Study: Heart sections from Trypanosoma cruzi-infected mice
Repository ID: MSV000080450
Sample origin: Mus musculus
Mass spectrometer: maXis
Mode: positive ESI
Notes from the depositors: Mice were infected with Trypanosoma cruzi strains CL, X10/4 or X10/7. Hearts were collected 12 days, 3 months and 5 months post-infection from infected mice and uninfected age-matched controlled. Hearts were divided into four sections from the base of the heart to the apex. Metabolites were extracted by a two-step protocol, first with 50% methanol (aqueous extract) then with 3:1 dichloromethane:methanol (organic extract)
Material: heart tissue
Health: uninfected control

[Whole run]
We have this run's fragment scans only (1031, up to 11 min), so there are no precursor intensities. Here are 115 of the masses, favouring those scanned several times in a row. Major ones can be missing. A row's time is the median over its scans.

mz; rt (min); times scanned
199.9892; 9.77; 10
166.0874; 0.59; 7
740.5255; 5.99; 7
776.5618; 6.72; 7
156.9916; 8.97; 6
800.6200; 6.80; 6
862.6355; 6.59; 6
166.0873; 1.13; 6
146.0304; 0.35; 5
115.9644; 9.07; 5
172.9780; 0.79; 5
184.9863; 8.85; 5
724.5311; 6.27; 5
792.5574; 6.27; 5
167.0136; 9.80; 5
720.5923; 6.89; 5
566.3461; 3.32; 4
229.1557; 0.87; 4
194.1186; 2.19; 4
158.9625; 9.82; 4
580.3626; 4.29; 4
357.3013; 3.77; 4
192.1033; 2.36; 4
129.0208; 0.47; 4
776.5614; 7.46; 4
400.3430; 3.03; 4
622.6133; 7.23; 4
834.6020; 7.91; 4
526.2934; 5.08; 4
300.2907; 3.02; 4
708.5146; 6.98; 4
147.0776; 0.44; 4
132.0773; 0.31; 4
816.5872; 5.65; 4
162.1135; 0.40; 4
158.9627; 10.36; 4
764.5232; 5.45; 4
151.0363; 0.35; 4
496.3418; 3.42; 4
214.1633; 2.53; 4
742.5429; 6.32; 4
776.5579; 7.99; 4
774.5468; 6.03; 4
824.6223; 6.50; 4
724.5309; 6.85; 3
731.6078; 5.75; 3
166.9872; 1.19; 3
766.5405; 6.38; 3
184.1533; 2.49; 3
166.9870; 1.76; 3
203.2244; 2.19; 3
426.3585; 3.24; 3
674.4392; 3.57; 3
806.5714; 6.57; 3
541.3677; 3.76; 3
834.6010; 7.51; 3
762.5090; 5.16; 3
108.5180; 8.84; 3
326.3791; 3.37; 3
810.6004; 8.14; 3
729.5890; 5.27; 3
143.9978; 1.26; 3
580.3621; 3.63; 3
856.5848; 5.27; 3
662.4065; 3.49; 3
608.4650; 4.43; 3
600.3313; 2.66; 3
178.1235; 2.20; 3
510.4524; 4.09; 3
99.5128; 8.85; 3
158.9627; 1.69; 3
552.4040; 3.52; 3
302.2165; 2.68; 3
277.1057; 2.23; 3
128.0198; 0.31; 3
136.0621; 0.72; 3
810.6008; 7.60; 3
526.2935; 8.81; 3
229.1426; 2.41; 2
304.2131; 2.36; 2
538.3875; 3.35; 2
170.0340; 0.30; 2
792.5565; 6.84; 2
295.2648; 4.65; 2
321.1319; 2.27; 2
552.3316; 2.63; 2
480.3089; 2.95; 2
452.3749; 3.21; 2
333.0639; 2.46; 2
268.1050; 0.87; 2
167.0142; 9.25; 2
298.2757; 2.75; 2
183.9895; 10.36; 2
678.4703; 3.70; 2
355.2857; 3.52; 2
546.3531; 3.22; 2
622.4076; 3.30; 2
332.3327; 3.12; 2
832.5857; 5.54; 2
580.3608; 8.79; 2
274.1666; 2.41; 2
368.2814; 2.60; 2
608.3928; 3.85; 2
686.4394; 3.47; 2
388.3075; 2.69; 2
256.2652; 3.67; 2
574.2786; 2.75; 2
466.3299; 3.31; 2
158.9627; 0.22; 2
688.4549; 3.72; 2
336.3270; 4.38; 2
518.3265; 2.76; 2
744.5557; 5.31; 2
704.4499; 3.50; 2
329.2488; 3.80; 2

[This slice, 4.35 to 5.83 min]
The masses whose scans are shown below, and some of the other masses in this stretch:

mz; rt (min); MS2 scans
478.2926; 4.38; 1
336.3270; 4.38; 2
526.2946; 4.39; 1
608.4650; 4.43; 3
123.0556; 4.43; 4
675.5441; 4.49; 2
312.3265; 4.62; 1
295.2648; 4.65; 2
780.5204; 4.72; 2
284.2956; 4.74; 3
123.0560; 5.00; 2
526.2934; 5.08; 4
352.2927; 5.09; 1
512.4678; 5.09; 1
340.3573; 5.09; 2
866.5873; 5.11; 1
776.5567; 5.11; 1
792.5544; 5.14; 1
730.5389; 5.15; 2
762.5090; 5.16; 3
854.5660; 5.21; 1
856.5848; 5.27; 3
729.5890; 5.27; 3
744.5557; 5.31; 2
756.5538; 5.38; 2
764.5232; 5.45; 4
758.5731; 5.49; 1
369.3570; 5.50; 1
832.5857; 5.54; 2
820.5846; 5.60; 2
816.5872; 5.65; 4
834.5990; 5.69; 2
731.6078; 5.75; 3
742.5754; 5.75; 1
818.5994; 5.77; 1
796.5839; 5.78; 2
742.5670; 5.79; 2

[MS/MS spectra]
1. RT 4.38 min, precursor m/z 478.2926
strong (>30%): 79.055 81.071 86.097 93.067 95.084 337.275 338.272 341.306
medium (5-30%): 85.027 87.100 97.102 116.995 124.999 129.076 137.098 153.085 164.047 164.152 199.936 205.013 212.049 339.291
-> LPE 18:2, C23H44NO7P, [M+H]+; lysophosphatidylethanolamine by its class-specific fragments.
Assigned peaks:
  m/z 79.055 C6H7+
  m/z 81.071 C6H9+
  m/z 85.027 C4H5O2+
  m/z 97.102 C7H13+
  m/z 164.047 C5H11NO3P+
  m/z 337.275 C21H37O3+
  m/z 338.272 C20H36NO3+
  m/z 339.291 C21H39O3+
  m/z 341.306 C21H41O3+

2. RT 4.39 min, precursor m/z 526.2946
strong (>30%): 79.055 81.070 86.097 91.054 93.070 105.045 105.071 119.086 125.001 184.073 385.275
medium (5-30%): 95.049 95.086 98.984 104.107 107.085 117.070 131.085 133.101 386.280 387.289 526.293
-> Ion formula C27H45NO7P+; adduct and structure open.
Assigned peaks:
  m/z 79.055 C6H7+
  m/z 81.070 C6H9+
  m/z 86.097 C5H12N+
  m/z 91.054 C7H7+
  m/z 93.070 C7H9+
  m/z 95.049 C6H7O+
  m/z 95.086 C7H11+
  m/z 98.984 H4O4P+
  m/z 104.107 C5H14NO+
  m/z 105.071 C8H9+
  m/z 107.085 C8H11+
  m/z 117.070 C9H9+
  m/z 119.086 C9H11+
  m/z 131.085 C10H11+
  m/z 133.101 C10H13+
  m/z 385.275 C25H37O3+
  m/z 387.289 C25H39O3+
  m/z 526.293 C27H45NO7P+ (precursor)

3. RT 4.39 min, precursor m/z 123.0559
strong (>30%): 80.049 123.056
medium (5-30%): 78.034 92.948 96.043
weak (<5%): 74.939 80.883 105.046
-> [M+H]+ of C6H6N2O, probably Nicotinamide, NC(=O)c1cccnc1. Class: Pyridines and derivatives.
Assigned peaks:
  m/z 78.034 C5H4N+ (CH3NO lost)
  m/z 80.049 C5H6N+ (HNCO lost)
  m/z 105.046 C6H5N2+ (H2O lost)
  m/z 123.056 C6H7N2O+ (precursor)
Candidates for C6H6N2O [M+H]+, with the chance of each:
  Nicotinamide, NC(=O)c1cccnc1, p=88%
  something else, p=12%

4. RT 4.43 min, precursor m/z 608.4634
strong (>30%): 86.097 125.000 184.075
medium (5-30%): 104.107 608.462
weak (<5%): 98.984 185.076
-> Level 3: LPC 24:0 | C32H66NO7P | [M+H]+.
Assigned peaks:
  m/z 86.097 C5H12N+
  m/z 98.984 H4O4P+
  m/z 104.107 C5H14NO+
  m/z 608.462 C32H67NO7P+ (precursor)

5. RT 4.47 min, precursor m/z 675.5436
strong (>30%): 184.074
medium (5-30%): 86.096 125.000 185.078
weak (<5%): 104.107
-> sphingomyelin; SM 32:1;O2; C37H75N2O6P; [M+H]+. Sum composition; the individual chains are not resolved.
Assigned peaks:
  m/z 86.096 C5H12N+

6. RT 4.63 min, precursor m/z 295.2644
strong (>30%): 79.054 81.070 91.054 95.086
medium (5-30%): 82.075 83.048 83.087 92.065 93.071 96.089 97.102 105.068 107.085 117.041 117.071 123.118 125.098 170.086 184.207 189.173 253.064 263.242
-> Ion formula probably C19H35O2+.
Assigned peaks:
  m/z 79.054 C6H7+
  m/z 81.070 C6H9+
  m/z 83.048 C5H7O+
  m/z 83.087 C6H11+
  m/z 91.054 C7H7+
  m/z 93.071 C7H9+
  m/z 95.086 C7H11+
  m/z 97.102 C7H13+
  m/z 107.085 C8H11+
  m/z 117.071 C9H9+
  m/z 123.118 C9H15+

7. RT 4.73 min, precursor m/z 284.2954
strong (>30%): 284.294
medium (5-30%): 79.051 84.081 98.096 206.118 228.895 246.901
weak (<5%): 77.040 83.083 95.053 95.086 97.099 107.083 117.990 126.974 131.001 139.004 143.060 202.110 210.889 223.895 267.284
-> Ion formula C18H38NO+; adduct and structure open.

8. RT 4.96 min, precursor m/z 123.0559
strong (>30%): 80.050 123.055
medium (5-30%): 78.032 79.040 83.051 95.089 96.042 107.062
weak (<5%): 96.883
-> [M+H]+ of C6H6N2O, probably Nicotinamide, NC(=O)c1cccnc1. Class: Pyridines and derivatives. This scan alone may not settle the call.
Assigned peaks:
  m/z 80.050 C5H6N+ (HNCO lost)
  m/z 123.055 C6H7N2O+ (precursor)
Candidates for C6H6N2O [M+H]+, with the chance of each:
  Nicotinamide, NC(=O)c1cccnc1, p=86%
  something else, p=14%

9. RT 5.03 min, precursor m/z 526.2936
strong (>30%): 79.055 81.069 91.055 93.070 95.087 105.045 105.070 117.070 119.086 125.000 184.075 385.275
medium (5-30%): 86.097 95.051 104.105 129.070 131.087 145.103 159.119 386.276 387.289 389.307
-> Ion formula C27H45NO7P+; adduct and structure open. Class: Glycerophospholipids.
Assigned peaks:
  m/z 79.055 C6H7+
  m/z 81.069 C6H9+
  m/z 86.097 C5H12N+
  m/z 91.055 C7H7+
  m/z 93.070 C7H9+
  m/z 95.051 C6H7O+
  m/z 95.087 C7H11+
  m/z 105.070 C8H9+
  m/z 117.070 C9H9+
  m/z 119.086 C9H11+
  m/z 129.070 C10H9+
  m/z 131.087 C10H11+
  m/z 145.103 C11H13+
  m/z 385.275 C25H37O3+
  m/z 387.289 C25H39O3+
  m/z 389.307 C25H41O3+

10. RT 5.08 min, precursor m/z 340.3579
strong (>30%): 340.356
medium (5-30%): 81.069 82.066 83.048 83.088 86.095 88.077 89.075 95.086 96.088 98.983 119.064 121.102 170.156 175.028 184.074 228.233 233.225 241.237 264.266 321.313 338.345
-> Fragments with one fitting formula: 170.156 C10H20NO+, 121.102 C9H13+, 95.086 C7H11+, 88.077 C4H10NO+, 82.066 C5H8N+. No formula scored well. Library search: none.

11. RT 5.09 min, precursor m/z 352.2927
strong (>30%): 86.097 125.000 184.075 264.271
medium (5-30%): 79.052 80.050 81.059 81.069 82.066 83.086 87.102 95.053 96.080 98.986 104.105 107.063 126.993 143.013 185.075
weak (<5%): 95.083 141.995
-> Fragments with one fitting formula: 86.097 C5H12N+, 83.086 C6H11+, 82.066 C5H8N+, 80.050 C5H6N+. No formula scored well. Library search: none.

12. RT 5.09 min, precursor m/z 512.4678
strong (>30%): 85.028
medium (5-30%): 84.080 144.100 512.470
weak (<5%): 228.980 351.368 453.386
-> Ion formula C31H62NO4+; adduct and structure open. Class: Fatty Acyls.
Assigned peaks:
  m/z 84.080 C5H10N+
  m/z 85.028 C4H5O2+
  m/z 512.470 C31H62NO4+ (precursor)

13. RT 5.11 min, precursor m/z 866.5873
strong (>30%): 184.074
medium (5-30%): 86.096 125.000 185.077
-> A weak lead: PC 40:6;O2, C48H84NO10P, [M+H]+.
Assigned peaks:
  m/z 86.096 C5H12N+

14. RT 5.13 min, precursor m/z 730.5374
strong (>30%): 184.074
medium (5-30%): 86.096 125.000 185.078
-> phosphatidylcholine; PC 32:2; C40H76NO8P; [M+H]+.
Assigned peaks:
  m/z 86.096 C5H12N+

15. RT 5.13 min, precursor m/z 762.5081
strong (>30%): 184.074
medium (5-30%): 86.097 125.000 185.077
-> Ion formula probably C41H74NNaO8P+. Class: Glycerophospholipids.
Assigned peaks:
  m/z 86.097 C5H12N+

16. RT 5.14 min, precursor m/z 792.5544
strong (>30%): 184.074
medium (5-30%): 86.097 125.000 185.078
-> Ion formula probably C45H79NO8P+. Class: Glycerophospholipids. This scan alone may not settle the call.
Assigned peaks:
  m/z 86.097 C5H12N+

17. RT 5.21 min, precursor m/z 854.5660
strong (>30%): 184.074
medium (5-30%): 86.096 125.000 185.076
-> [M+H]+ of PC 42:10, C50H80NO8P.
Assigned peaks:
  m/z 86.096 C5H12N+

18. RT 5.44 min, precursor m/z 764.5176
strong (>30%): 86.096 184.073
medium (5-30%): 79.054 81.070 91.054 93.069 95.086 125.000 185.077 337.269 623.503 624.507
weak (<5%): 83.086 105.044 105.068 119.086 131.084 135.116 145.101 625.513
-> Ion formula probably C43H75NO8P+. Class: Glycerophospholipids.
Assigned peaks:
  m/z 79.054 C6H7+
  m/z 81.070 C6H9+
  m/z 86.096 C5H12N+
  m/z 91.054 C7H7+
  m/z 93.069 C7H9+
  m/z 95.086 C7H11+
  m/z 119.086 C9H11+
  m/z 135.116 C10H15+

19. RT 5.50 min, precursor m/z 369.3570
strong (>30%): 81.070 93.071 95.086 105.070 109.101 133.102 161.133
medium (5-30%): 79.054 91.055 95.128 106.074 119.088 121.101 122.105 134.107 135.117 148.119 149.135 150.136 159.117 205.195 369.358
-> Fragments with one fitting formula: 161.133 C12H17+, 159.117 C12H15+, 133.102 C10H13+, 109.101 C8H13+, 105.070 C8H9+, 95.086 C7H11+, 93.071 C7H9+, 91.055 C7H7+. No formula scored well. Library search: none.

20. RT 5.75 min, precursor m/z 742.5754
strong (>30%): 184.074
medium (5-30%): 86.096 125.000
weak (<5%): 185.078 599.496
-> Lipid: PC O-34:3 (C42H80NO7P, [M+H]+).
Assigned peaks:
  m/z 86.096 C5H12N+

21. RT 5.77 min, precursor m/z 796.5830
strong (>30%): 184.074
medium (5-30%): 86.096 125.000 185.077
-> Ion formula C45H83NO8P+; adduct and structure open. Class: Glycerophospholipids.
Assigned peaks:
  m/z 86.096 C5H12N+

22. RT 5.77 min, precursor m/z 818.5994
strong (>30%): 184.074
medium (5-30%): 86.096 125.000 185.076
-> Likely formula C48H84NO7P ([M+H]+, ion C48H85NO7P+). Class: Glycerophospholipids.
Assigned peaks:
  m/z 86.096 C5H12N+

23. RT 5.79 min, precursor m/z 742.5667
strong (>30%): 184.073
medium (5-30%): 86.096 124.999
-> Likely the lipid PC O-34:3 (C42H80NO7P, [M+H]+).
Assigned peaks:
  m/z 86.096 C5H12N+

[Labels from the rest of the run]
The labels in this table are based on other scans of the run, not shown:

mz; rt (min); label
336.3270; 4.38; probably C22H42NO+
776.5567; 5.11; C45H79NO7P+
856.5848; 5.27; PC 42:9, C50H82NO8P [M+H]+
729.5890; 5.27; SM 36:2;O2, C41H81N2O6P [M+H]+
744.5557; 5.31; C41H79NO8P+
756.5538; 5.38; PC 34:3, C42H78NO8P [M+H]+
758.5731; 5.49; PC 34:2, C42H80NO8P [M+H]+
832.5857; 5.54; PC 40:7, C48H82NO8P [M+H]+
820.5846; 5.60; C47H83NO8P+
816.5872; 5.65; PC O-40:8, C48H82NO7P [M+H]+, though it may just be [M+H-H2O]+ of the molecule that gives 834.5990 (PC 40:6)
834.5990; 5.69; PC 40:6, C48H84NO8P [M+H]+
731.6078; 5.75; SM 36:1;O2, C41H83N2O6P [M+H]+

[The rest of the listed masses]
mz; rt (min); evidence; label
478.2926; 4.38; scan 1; LPE 18:2, C23H44NO7P [M+H]+
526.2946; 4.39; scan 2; C27H45NO7P+
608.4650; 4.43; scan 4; LPC 24:0, C32H66NO7P [M+H]+
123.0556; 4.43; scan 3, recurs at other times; likely Nicotinamide, C6H6N2O [M+H]+ (perhaps background, or a peak's tail)
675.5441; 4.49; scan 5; SM 32:1;O2, C37H75N2O6P [M+H]+
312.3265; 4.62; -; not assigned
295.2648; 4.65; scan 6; tentatively C19H35O2+
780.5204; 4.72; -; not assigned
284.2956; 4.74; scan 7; probably C18H38NO+
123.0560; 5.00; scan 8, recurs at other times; likely Nicotinamide, C6H6N2O [M+H]+ (perhaps background, or a peak's tail)
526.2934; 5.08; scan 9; C27H45NO7P+
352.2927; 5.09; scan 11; not assigned
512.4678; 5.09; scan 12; C31H62NO4+
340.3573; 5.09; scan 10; not assigned
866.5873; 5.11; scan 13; tentatively PC 40:6;O2, C48H84NO10P [M+H]+
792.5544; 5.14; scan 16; tentatively C45H79NO8P+
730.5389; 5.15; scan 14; PC 32:2, C40H76NO8P [M+H]+
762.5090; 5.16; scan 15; tentatively C41H74NNaO8P+
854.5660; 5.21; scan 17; PC 42:10, C50H80NO8P [M+H]+
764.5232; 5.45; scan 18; tentatively C43H75NO8P+
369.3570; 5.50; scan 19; not assigned
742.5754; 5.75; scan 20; PC O-34:3, C42H80NO7P [M+H]+
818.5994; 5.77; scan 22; probably C48H84NO7P [M+H]+
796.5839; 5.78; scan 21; C45H83NO8P+
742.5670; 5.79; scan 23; likely PC O-34:3, C42H80NO7P [M+H]+